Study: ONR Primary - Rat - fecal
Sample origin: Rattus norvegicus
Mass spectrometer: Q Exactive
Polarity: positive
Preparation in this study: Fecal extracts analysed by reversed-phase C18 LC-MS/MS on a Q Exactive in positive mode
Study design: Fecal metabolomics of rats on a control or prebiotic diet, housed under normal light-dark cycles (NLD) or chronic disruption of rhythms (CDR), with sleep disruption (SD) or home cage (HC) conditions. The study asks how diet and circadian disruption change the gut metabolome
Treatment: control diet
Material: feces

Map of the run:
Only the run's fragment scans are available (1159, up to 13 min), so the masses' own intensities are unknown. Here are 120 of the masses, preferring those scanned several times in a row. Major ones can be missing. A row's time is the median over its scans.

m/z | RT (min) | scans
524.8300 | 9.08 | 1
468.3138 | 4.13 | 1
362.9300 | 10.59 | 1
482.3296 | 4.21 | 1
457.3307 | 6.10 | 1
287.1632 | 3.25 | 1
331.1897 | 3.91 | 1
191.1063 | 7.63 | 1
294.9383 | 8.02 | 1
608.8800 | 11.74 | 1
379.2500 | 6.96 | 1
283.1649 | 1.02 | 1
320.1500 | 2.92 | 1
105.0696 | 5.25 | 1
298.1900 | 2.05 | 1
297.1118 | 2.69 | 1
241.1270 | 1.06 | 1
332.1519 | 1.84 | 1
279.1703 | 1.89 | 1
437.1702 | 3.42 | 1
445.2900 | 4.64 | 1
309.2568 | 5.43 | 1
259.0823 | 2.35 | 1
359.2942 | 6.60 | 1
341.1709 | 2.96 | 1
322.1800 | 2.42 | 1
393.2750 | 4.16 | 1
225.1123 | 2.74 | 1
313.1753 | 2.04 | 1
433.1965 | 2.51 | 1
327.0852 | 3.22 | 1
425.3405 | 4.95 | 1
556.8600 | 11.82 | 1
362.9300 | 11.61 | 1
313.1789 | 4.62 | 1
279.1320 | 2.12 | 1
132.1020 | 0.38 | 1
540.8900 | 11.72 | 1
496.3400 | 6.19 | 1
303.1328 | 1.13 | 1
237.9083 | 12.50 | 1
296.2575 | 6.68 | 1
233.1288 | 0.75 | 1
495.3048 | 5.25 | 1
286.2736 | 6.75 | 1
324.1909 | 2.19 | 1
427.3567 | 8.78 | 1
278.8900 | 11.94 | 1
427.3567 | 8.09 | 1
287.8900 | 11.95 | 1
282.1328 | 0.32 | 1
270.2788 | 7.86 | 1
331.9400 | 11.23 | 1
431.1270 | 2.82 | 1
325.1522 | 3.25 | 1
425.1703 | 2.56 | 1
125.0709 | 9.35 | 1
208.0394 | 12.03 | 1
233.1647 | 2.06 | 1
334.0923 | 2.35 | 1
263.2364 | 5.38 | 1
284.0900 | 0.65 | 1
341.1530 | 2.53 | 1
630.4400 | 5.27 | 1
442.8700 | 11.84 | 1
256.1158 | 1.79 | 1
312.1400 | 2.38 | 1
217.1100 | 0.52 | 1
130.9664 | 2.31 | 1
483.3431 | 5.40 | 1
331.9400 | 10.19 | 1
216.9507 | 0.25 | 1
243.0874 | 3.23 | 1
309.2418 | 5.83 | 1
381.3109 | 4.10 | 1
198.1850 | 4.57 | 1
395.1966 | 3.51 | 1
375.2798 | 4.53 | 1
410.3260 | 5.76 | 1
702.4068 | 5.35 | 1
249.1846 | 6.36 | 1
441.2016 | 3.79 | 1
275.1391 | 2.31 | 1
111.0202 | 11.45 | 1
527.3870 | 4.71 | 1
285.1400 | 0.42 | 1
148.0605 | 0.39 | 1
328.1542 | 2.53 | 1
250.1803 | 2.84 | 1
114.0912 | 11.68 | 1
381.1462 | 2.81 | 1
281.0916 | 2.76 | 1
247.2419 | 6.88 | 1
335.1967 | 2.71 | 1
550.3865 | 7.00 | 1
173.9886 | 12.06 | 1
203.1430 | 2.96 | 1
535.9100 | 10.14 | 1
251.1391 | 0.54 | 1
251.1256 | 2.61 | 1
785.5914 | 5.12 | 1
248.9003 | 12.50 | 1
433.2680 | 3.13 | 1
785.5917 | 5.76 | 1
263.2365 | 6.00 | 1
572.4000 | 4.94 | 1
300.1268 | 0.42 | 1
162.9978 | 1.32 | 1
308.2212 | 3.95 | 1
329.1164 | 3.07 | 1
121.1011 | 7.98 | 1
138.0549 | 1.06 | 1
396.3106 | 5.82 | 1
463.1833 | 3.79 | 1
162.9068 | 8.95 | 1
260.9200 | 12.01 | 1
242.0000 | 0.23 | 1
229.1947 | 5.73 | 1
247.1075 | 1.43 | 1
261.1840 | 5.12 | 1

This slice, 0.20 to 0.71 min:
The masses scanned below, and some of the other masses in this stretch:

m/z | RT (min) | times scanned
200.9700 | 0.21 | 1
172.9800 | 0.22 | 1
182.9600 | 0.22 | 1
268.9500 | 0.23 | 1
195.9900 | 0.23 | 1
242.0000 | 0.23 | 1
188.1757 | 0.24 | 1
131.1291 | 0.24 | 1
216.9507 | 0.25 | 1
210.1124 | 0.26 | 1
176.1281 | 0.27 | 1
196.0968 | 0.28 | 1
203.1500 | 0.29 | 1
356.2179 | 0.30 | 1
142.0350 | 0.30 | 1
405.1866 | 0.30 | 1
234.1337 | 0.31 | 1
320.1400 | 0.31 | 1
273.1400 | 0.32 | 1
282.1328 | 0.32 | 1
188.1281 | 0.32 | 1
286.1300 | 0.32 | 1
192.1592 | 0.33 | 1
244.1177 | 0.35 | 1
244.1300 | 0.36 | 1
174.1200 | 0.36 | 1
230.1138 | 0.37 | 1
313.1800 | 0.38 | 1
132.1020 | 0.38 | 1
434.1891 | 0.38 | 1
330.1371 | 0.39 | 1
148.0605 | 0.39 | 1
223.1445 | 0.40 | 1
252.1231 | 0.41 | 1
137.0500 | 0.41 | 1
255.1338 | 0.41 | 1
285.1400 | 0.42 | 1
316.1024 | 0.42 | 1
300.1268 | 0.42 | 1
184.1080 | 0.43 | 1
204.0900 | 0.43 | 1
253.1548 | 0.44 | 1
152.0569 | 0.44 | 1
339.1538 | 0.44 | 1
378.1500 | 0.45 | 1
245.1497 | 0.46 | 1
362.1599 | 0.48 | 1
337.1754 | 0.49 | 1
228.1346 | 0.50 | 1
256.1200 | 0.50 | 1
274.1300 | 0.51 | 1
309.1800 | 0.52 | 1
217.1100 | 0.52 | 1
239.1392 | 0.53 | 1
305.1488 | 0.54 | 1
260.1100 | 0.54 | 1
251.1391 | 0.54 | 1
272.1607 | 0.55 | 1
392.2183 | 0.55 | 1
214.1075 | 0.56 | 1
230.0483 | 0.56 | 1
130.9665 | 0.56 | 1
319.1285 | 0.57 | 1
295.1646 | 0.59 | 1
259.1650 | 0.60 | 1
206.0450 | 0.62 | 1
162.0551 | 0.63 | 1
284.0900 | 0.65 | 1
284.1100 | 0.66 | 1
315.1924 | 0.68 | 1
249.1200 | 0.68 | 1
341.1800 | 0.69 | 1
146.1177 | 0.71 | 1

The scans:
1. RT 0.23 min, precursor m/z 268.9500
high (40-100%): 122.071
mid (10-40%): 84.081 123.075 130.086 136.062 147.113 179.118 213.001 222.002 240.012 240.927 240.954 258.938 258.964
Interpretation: No confident formula. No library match.

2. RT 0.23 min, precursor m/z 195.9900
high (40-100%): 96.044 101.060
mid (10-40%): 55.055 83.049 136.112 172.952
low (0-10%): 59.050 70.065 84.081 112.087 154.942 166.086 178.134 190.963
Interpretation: No confident formula. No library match.

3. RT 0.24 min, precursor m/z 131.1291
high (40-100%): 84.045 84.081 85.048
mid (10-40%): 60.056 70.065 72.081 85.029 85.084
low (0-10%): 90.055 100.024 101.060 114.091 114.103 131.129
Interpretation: Ion formula C5H15N4+; adduct and structure open.

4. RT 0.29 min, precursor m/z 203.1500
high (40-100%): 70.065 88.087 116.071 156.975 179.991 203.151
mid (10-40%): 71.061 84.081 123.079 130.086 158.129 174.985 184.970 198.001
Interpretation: C8H19N4O2+; most likely C8H18N4O2 as [M+H]+. No structure assigned.
Peak assignments:
  203.151 C8H19N4O2+ precursor
  158.129 C7H16N3O+ (loss of CH3NO)
  130.086 C6H12NO2+ (loss of C2H7N3)
  123.079 C6H9N3+•
  116.071 C5H10NO2+ (loss of C3H9N3)
  88.087 C3H10N3+
  84.081 C5H10N+
  71.061 C3H7N2+
  70.065 C4H8N+
Possible structures for C8H18N4O2 [M+H]+ (probability):
  Symmetric dimethylarginine, CN=C(NC)NCCCC(N)C(=O)O (0.10)
  something else (0.90)

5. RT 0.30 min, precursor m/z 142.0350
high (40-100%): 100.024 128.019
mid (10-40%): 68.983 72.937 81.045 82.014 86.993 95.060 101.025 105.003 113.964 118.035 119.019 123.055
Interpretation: Likely magnesium adduct ion: MgC4H8NO3+. This scan alone may not settle the call.

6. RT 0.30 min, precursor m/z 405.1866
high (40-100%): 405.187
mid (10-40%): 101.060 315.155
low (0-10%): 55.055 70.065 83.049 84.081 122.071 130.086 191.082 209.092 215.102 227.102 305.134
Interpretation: By mass alone: 122.071 C6H8N3+, 101.060 C5H9O2+, 84.081 C5H10N+, 83.049 C5H7O+, 70.065 C4H8N+, 55.055 C4H7+. Possible markers: 84.081 (lysine or pipecolate immonium), 70.065 (proline immonium). No confident formula. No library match.

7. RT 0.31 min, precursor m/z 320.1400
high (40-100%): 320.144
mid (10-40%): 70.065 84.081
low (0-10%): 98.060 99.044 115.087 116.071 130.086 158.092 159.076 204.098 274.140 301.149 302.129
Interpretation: Losses from the precursor: H2O to 302.129. By mass alone: 159.076 C6H11N2O3+, 158.092 C6H12N3O2+, 116.071 C5H10NO2+, 115.087 C5H11N2O+, 98.060 C5H8NO+, 84.081 C5H10N+, 70.065 C4H8N+. Possible markers: 84.081 (lysine or pipecolate immonium), 70.065 (proline immonium). Ranked ion formulas (unconfirmed): C16H19FN3O3+, score 0.44. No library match.

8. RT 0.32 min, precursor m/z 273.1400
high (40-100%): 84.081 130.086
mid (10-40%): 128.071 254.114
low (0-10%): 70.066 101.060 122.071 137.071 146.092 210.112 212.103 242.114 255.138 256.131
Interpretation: By mass alone: 137.071 C7H9N2O+, 128.071 C6H10NO2+, 122.071 C6H8N3+, 84.081 C5H10N+, 70.066 C4H8N+. Possible markers: 84.081 (lysine or pipecolate immonium). No confident formula. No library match.

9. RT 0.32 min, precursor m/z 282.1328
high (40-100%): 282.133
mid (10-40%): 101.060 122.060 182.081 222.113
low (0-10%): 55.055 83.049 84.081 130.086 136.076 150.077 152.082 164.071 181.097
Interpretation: Ion formula probably C14H20NO5+. This scan alone may not settle the call.
Peak assignments:
  282.133 C14H20NO5+ precursor
  222.113 C12H16NO3+ (loss of C2H4O2)
  182.081 C9H12NO3+
  164.071 C9H10NO2+
  136.076 C8H10NO+
  130.086 C6H12NO2+
  122.060 C7H8NO+
  101.060 C5H9O2+
  84.081 C5H10N+
  83.049 C5H7O+
  55.055 C4H7+

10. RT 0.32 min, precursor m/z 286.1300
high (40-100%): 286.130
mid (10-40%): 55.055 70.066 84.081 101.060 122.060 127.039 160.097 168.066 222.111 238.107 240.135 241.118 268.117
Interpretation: By mass alone: 101.060 C5H9O2+, 84.081 C5H10N+, 70.066 C4H8N+, 55.055 C4H7+. Possible markers: 84.081 (lysine or pipecolate immonium), 70.066 (proline immonium). No confident formula. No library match.

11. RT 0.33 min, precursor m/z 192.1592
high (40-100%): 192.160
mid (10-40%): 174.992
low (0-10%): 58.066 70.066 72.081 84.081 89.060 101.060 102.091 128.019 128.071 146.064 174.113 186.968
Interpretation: C9H22NO3+; most likely C9H21NO3 as [M+H]+. No structure assigned.

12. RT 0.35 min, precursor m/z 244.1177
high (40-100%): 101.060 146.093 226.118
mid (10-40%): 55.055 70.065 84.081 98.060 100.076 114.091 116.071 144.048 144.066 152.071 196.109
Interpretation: C11H18NO5+; most likely C11H17NO5 as [M+H]+. No structure assigned. Likely class: Carboxylic acids and derivatives.
Peak assignments:
  152.071 C8H10NO2+ (loss of C3H8O3)
  144.066 C6H10NO3+
  116.071 C5H10NO2+
  114.091 C6H12NO+
  101.060 C5H9O2+
  100.076 C5H10NO+
  98.060 C5H8NO+
  84.081 C5H10N+
  70.065 C4H8N+
  55.055 C4H7+
Possible structures for C11H17NO5 [M+H]+ (probability):
  2-(cyclobutanecarbonylamino)hexanedioic acid, O=C(O)CCCC(NC(=O)C1CCC1)C(=O)O (0.32)
  2-(3-methylbut-2-enoylamino)hexanedioic acid, CC(C)=CC(=O)NC(CCCC(=O)O)C(=O)O (0.06)
  something else (0.62)

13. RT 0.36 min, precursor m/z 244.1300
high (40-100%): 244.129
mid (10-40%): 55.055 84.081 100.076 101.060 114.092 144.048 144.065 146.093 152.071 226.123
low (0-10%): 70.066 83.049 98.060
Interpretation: By mass alone: 152.071 C8H10NO2+, 144.065 C6H10NO3+, 114.092 C6H12NO+, 101.060 C5H9O2+, 100.076 C5H10NO+, 98.060 C5H8NO+, 84.081 C5H10N+, 83.049 C5H7O+, 70.066 C4H8N+, 55.055 C4H7+. Possible markers: 84.081 (lysine or pipecolate immonium), 70.066 (proline immonium). No confident formula. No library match.

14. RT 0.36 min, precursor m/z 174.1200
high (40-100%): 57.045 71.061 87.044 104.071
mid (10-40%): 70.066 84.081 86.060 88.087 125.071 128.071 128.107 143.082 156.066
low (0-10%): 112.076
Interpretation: No confident formula. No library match.

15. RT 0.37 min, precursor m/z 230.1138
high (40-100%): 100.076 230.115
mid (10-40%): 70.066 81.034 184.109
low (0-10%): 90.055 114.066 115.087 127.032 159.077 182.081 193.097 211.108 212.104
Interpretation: Losses from the precursor: H2O to 212.104, CH2O2 to 184.109. Ranked ion formulas (unconfirmed): C9H16N3O4+, score 0.89. If right, neutral C9H15N3O4, [M+H]+. If C9H16N3O4+: peaks explained: 212.104 C9H14N3O3+, 184.109 C8H14N3O2+, 159.077 C6H11N2O3+, 115.087 C5H11N2O+, 114.066 C4H8N3O+, 100.076 C5H10NO+, 90.055 C3H8NO2+, 81.034 C5H5O+, 70.066 C4H8N+. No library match.

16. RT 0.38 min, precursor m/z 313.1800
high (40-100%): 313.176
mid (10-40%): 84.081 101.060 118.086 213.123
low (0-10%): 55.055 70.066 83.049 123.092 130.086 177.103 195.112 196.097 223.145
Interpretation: By mass alone: 123.092 C7H11N2+, 118.086 C5H12NO2+, 101.060 C5H9O2+, 84.081 C5H10N+, 83.049 C5H7O+, 70.066 C4H8N+, 55.055 C4H7+. Possible markers: 84.081 (lysine or pipecolate immonium), 70.066 (proline immonium). No confident formula. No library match.

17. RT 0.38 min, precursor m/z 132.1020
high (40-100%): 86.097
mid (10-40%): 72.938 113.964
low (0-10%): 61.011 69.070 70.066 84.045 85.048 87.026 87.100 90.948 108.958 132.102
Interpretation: [M+H]+ of C6H13NO2; a weak lead is Isoleucine, CCC(C)C(N)C(=O)O or something close to it. Likely class: Carboxylic acids and derivatives.
Peak assignments:
  132.102 C6H14NO2+ precursor
  86.097 C5H12N+ (loss of CH2O2)

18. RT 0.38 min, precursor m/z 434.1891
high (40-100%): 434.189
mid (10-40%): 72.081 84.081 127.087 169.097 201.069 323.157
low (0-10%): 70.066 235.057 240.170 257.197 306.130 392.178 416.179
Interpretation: C17H32N5O4S2+; most likely C17H31N5O4S2 as [M+H]+. No structure assigned.
Peak assignments:
  434.189 C17H32N5O4S2+ precursor
  416.179 C17H30N5O3S2+ (loss of H2O)
  392.178 C15H30N5O3S2+ (loss of C2H2O)
  323.157 C12H27N4O2S2+
  306.130 C12H24N3O2S2+
  257.197 C12H25N4O2+
  240.170 C12H22N3O2+
  169.097 C8H13N2O2+
  127.087 C6H11N2O+
  84.081 C5H10N+
  72.081 C4H10N+
  70.066 C4H8N+

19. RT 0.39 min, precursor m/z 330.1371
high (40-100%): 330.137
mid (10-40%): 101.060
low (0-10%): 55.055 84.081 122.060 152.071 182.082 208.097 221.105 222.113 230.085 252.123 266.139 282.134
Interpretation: Losses from the precursor: CH4S to 282.134. Ranked ion formulas (unconfirmed): C15H24NO5S+, score 0.73. If right, neutral C15H23NO5S, [M+H]+. If C15H24NO5S+: assigned product ions: 282.134 C14H20NO5+, 266.139 C14H20NO4+, 252.123 C13H18NO4+, 230.085 C10H16NO3S+, 222.113 C12H16NO3+, 208.097 C11H14NO3+, 182.082 C9H12NO3+, 152.071 C8H10NO2+, 122.060 C7H8NO+, 101.060 C5H9O2+, 84.081 C5H10N+, 55.055 C4H7+. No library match.

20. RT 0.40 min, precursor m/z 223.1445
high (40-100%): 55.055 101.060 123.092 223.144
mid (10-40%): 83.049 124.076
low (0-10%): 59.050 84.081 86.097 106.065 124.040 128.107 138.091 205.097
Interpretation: Ion formula probably C12H19N2O2+. This scan alone may not settle the call.
Peak assignments:
  223.144 C12H19N2O2+ precursor
  138.091 C8H12NO+ (loss of C4H7NO)
  128.107 C7H14NO+ (loss of C5H5NO)
  124.076 C7H10NO+ (loss of C5H9NO)
  124.040 C6H6NO2+ (loss of C6H13N)
  123.092 C7H11N2+
  106.065 C7H8N+
  101.060 C5H9O2+
  86.097 C5H12N+
  84.081 C5H10N+
  83.049 C5H7O+
  59.050 C3H7O+
  55.055 C4H7+

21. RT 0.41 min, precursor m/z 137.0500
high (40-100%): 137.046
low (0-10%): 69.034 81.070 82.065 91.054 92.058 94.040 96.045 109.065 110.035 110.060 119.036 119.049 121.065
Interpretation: No confident formula. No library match.

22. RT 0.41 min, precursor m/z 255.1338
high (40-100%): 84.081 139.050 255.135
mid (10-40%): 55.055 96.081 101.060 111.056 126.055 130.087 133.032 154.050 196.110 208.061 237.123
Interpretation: Ion formula probably C12H19N2O4+.
Peak assignments:
  255.135 C12H19N2O4+ precursor
  237.123 C12H17N2O3+ (loss of H2O)
  196.110 C11H16O3+•
  154.050 C7H8NO3+
  139.050 C6H7N2O2+
  130.087 C6H12NO2+
  126.055 C6H8NO2+
  111.056 C5H7N2O+
  101.060 C5H9O2+
  96.081 C6H10N+
  84.081 C5H10N+
  55.055 C4H7+
Possible structures for C12H18N2O4 [M+H]+ (probability):
  Furosine, NC(CCCCNCC(=O)c1ccco1)C(=O)O (0.15)
  Pyridosine, Cc1cc(=O)c(O)cn1CCCCC(N)C(=O)O (0.08)
  something else (0.77)

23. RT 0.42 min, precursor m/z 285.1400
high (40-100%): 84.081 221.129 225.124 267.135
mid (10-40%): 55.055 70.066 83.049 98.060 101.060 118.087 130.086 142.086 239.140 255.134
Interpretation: By mass alone: 130.086 C6H12NO2+, 118.087 C5H12NO2+, 84.081 C5H10N+, 83.049 C5H7O+, 70.066 C4H8N+, 55.055 C4H7+. Possible markers: 84.081 (lysine or pipecolate immonium), 70.066 (proline immonium). No confident formula. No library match.

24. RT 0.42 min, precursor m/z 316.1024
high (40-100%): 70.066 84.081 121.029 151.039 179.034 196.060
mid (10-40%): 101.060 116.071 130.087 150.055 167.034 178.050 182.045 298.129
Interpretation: Ion formula probably C13H18NO8+.
Peak assignments:
  196.060 C9H10NO4+
  182.045 C8H8NO4+
  179.034 C9H7O4+
  178.050 C9H8NO3+
  167.034 C8H7O4+
  151.039 C8H7O3+
  150.055 C8H8NO2+
  130.087 C6H12NO2+
  121.029 C7H5O2+
  116.071 C5H10NO2+
  101.060 C5H9O2+
  84.081 C5H10N+
  70.066 C4H8N+
Possible structures for C13H19NO9 [M+H-H2O]+ (probability):
  5-N-Acetyl-9-O-acetyl-2-deoxy-2,3-didehydro-neuraminic acid, CC(=O)NC1C(O)C=C(C(=O)O)OC1C(O)C(O)COC(C)=O (0.12)
  something else (0.88)

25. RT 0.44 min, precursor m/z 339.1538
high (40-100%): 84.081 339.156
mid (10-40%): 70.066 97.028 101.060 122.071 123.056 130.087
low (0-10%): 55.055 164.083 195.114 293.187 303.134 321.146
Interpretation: Ranked ion formulas (unconfirmed): C16H23N2O6+, score 0.64. If right, neutral C16H22N2O6, [M+H]+. If C16H23N2O6+: fragment formulas: 321.146 C16H21N2O5+, 303.134 C16H19N2O4+, 195.114 C10H15N2O2+, 130.087 C6H12NO2+, 123.056 C6H7N2O+, 101.060 C5H9O2+, 97.028 C5H5O2+, 84.081 C5H10N+, 70.066 C4H8N+, 55.055 C4H7+. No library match.

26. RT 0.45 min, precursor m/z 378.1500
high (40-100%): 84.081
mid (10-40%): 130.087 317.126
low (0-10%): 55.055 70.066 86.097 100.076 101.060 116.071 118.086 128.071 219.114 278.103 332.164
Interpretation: By mass alone: 130.087 C6H12NO2+, 116.071 C5H10NO2+, 101.060 C5H9O2+, 84.081 C5H10N+, 70.066 C4H8N+, 55.055 C4H7+. Possible markers: 84.081 (lysine or pipecolate immonium). No confident formula. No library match.

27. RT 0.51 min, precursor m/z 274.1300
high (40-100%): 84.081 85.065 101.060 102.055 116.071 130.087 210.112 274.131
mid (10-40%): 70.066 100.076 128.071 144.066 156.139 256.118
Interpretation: By mass alone: 156.139 C9H18NO+, 144.066 C6H10NO3+, 130.087 C6H12NO2+, 128.071 C6H10NO2+, 116.071 C5H10NO2+, 102.055 C4H8NO2+, 101.060 C5H9O2+, 100.076 C5H10NO+, 85.065 C5H9O+, 84.081 C5H10N+, 70.066 C4H8N+. Possible markers: 84.081 (lysine or pipecolate immonium), 70.066 (proline immonium). No confident formula. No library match.

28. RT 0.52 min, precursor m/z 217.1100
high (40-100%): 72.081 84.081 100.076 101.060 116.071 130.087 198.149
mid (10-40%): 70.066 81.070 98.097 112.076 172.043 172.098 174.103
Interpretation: By mass alone: 112.076 C6H10NO+, 98.097 C6H12N+, 84.081 C5H10N+, 81.070 C6H9+, 72.081 C4H10N+, 70.066 C4H8N+. Possible markers: 84.081 (lysine or pipecolate immonium), 70.066 (proline immonium). No confident formula. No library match.

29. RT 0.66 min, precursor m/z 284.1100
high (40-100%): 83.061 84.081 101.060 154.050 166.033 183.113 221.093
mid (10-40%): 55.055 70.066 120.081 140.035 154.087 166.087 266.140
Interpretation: Ion formula probably C11H19NNaO6+. Another ion of the same compound would help confirm this.
Peak assignments:
  166.087 C9H12NO2+
  154.087 C8H12NO2+
  154.050 C7H8NO3+
  140.035 C6H6NO3+
  120.081 C8H10N+
  101.060 C5H9O2+
  84.081 C5H10N+
  70.066 C4H8N+
  55.055 C4H7+

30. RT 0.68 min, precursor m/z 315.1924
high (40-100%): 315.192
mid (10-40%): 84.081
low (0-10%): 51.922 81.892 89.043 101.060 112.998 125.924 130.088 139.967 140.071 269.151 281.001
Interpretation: Losses from the precursor: C2H6O to 269.151. By mass alone: 140.071 C7H10NO2+, 84.081 C5H10N+. Possible markers: 84.081 (lysine or pipecolate immonium). No confident formula. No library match.

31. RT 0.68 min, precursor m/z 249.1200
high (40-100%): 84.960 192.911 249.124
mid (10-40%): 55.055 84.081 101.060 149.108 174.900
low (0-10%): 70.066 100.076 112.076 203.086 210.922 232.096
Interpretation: By mass alone: 149.108 C9H13N2+, 112.076 C6H10NO+, 101.060 C5H9O2+, 84.081 C5H10N+, 70.066 C4H8N+, 55.055 C4H7+. Possible markers: 84.081 (lysine or pipecolate immonium). No confident formula. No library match.

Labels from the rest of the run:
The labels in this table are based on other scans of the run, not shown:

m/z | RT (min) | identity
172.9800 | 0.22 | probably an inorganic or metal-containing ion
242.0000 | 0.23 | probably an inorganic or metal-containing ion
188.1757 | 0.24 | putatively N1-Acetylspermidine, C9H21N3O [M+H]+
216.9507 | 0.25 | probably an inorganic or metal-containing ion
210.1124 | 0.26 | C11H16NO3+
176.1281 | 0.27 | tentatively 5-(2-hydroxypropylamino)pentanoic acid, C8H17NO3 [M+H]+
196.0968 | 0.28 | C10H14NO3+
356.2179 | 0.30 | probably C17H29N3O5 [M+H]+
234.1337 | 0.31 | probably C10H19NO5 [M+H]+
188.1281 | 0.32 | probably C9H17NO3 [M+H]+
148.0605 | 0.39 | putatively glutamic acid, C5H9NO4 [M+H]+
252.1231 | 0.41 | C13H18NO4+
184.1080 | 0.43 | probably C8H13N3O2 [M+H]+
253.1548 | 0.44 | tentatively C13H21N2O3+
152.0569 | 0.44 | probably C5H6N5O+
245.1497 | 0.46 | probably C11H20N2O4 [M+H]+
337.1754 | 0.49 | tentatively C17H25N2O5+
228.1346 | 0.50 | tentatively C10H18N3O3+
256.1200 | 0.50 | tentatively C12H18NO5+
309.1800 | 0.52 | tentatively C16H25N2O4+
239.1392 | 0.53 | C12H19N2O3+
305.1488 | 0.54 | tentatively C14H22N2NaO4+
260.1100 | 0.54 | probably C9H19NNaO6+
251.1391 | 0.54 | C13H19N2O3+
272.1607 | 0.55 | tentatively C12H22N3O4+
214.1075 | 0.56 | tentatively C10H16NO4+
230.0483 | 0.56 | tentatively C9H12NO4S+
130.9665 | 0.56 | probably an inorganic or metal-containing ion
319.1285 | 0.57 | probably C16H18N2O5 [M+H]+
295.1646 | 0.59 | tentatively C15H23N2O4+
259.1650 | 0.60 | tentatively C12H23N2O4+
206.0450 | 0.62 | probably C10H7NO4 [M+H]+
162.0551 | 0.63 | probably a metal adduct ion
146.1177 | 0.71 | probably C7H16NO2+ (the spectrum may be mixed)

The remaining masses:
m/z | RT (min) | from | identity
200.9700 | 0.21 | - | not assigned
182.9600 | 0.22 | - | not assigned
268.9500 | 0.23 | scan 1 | not assigned
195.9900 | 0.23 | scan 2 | not assigned
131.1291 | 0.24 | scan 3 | probably C5H15N4+
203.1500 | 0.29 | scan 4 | probably C8H18N4O2 [M+H]+
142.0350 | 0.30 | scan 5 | probably a magnesium adduct ion
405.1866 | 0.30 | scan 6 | not assigned
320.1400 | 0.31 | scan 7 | not assigned
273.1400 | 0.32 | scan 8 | not assigned
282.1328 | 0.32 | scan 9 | tentatively C14H20NO5+
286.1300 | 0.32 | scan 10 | not assigned
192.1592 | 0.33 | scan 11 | probably C9H21NO3 [M+H]+
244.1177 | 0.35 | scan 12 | probably C11H17NO5 [M+H]+
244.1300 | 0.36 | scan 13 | not assigned
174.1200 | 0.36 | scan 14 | not assigned
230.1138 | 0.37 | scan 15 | not assigned
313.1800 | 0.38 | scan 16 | not assigned
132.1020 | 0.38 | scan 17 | tentatively Isoleucine or an isomer, C6H13NO2 [M+H]+
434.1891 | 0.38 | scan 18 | probably C17H31N5O4S2 [M+H]+
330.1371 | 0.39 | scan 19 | not assigned
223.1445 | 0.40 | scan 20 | tentatively C12H19N2O2+
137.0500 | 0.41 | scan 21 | not assigned
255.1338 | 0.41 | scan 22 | tentatively C12H19N2O4+
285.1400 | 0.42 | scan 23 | not assigned
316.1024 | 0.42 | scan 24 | tentatively C13H18NO8+
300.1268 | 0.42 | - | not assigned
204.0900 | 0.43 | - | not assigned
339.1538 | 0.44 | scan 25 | not assigned
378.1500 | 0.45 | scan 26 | not assigned
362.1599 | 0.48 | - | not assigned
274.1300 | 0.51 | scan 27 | not assigned
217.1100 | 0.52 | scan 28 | not assigned
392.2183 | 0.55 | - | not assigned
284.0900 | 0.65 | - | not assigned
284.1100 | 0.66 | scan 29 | tentatively C11H19NNaO6+
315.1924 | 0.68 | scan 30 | not assigned
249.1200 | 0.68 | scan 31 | not assigned
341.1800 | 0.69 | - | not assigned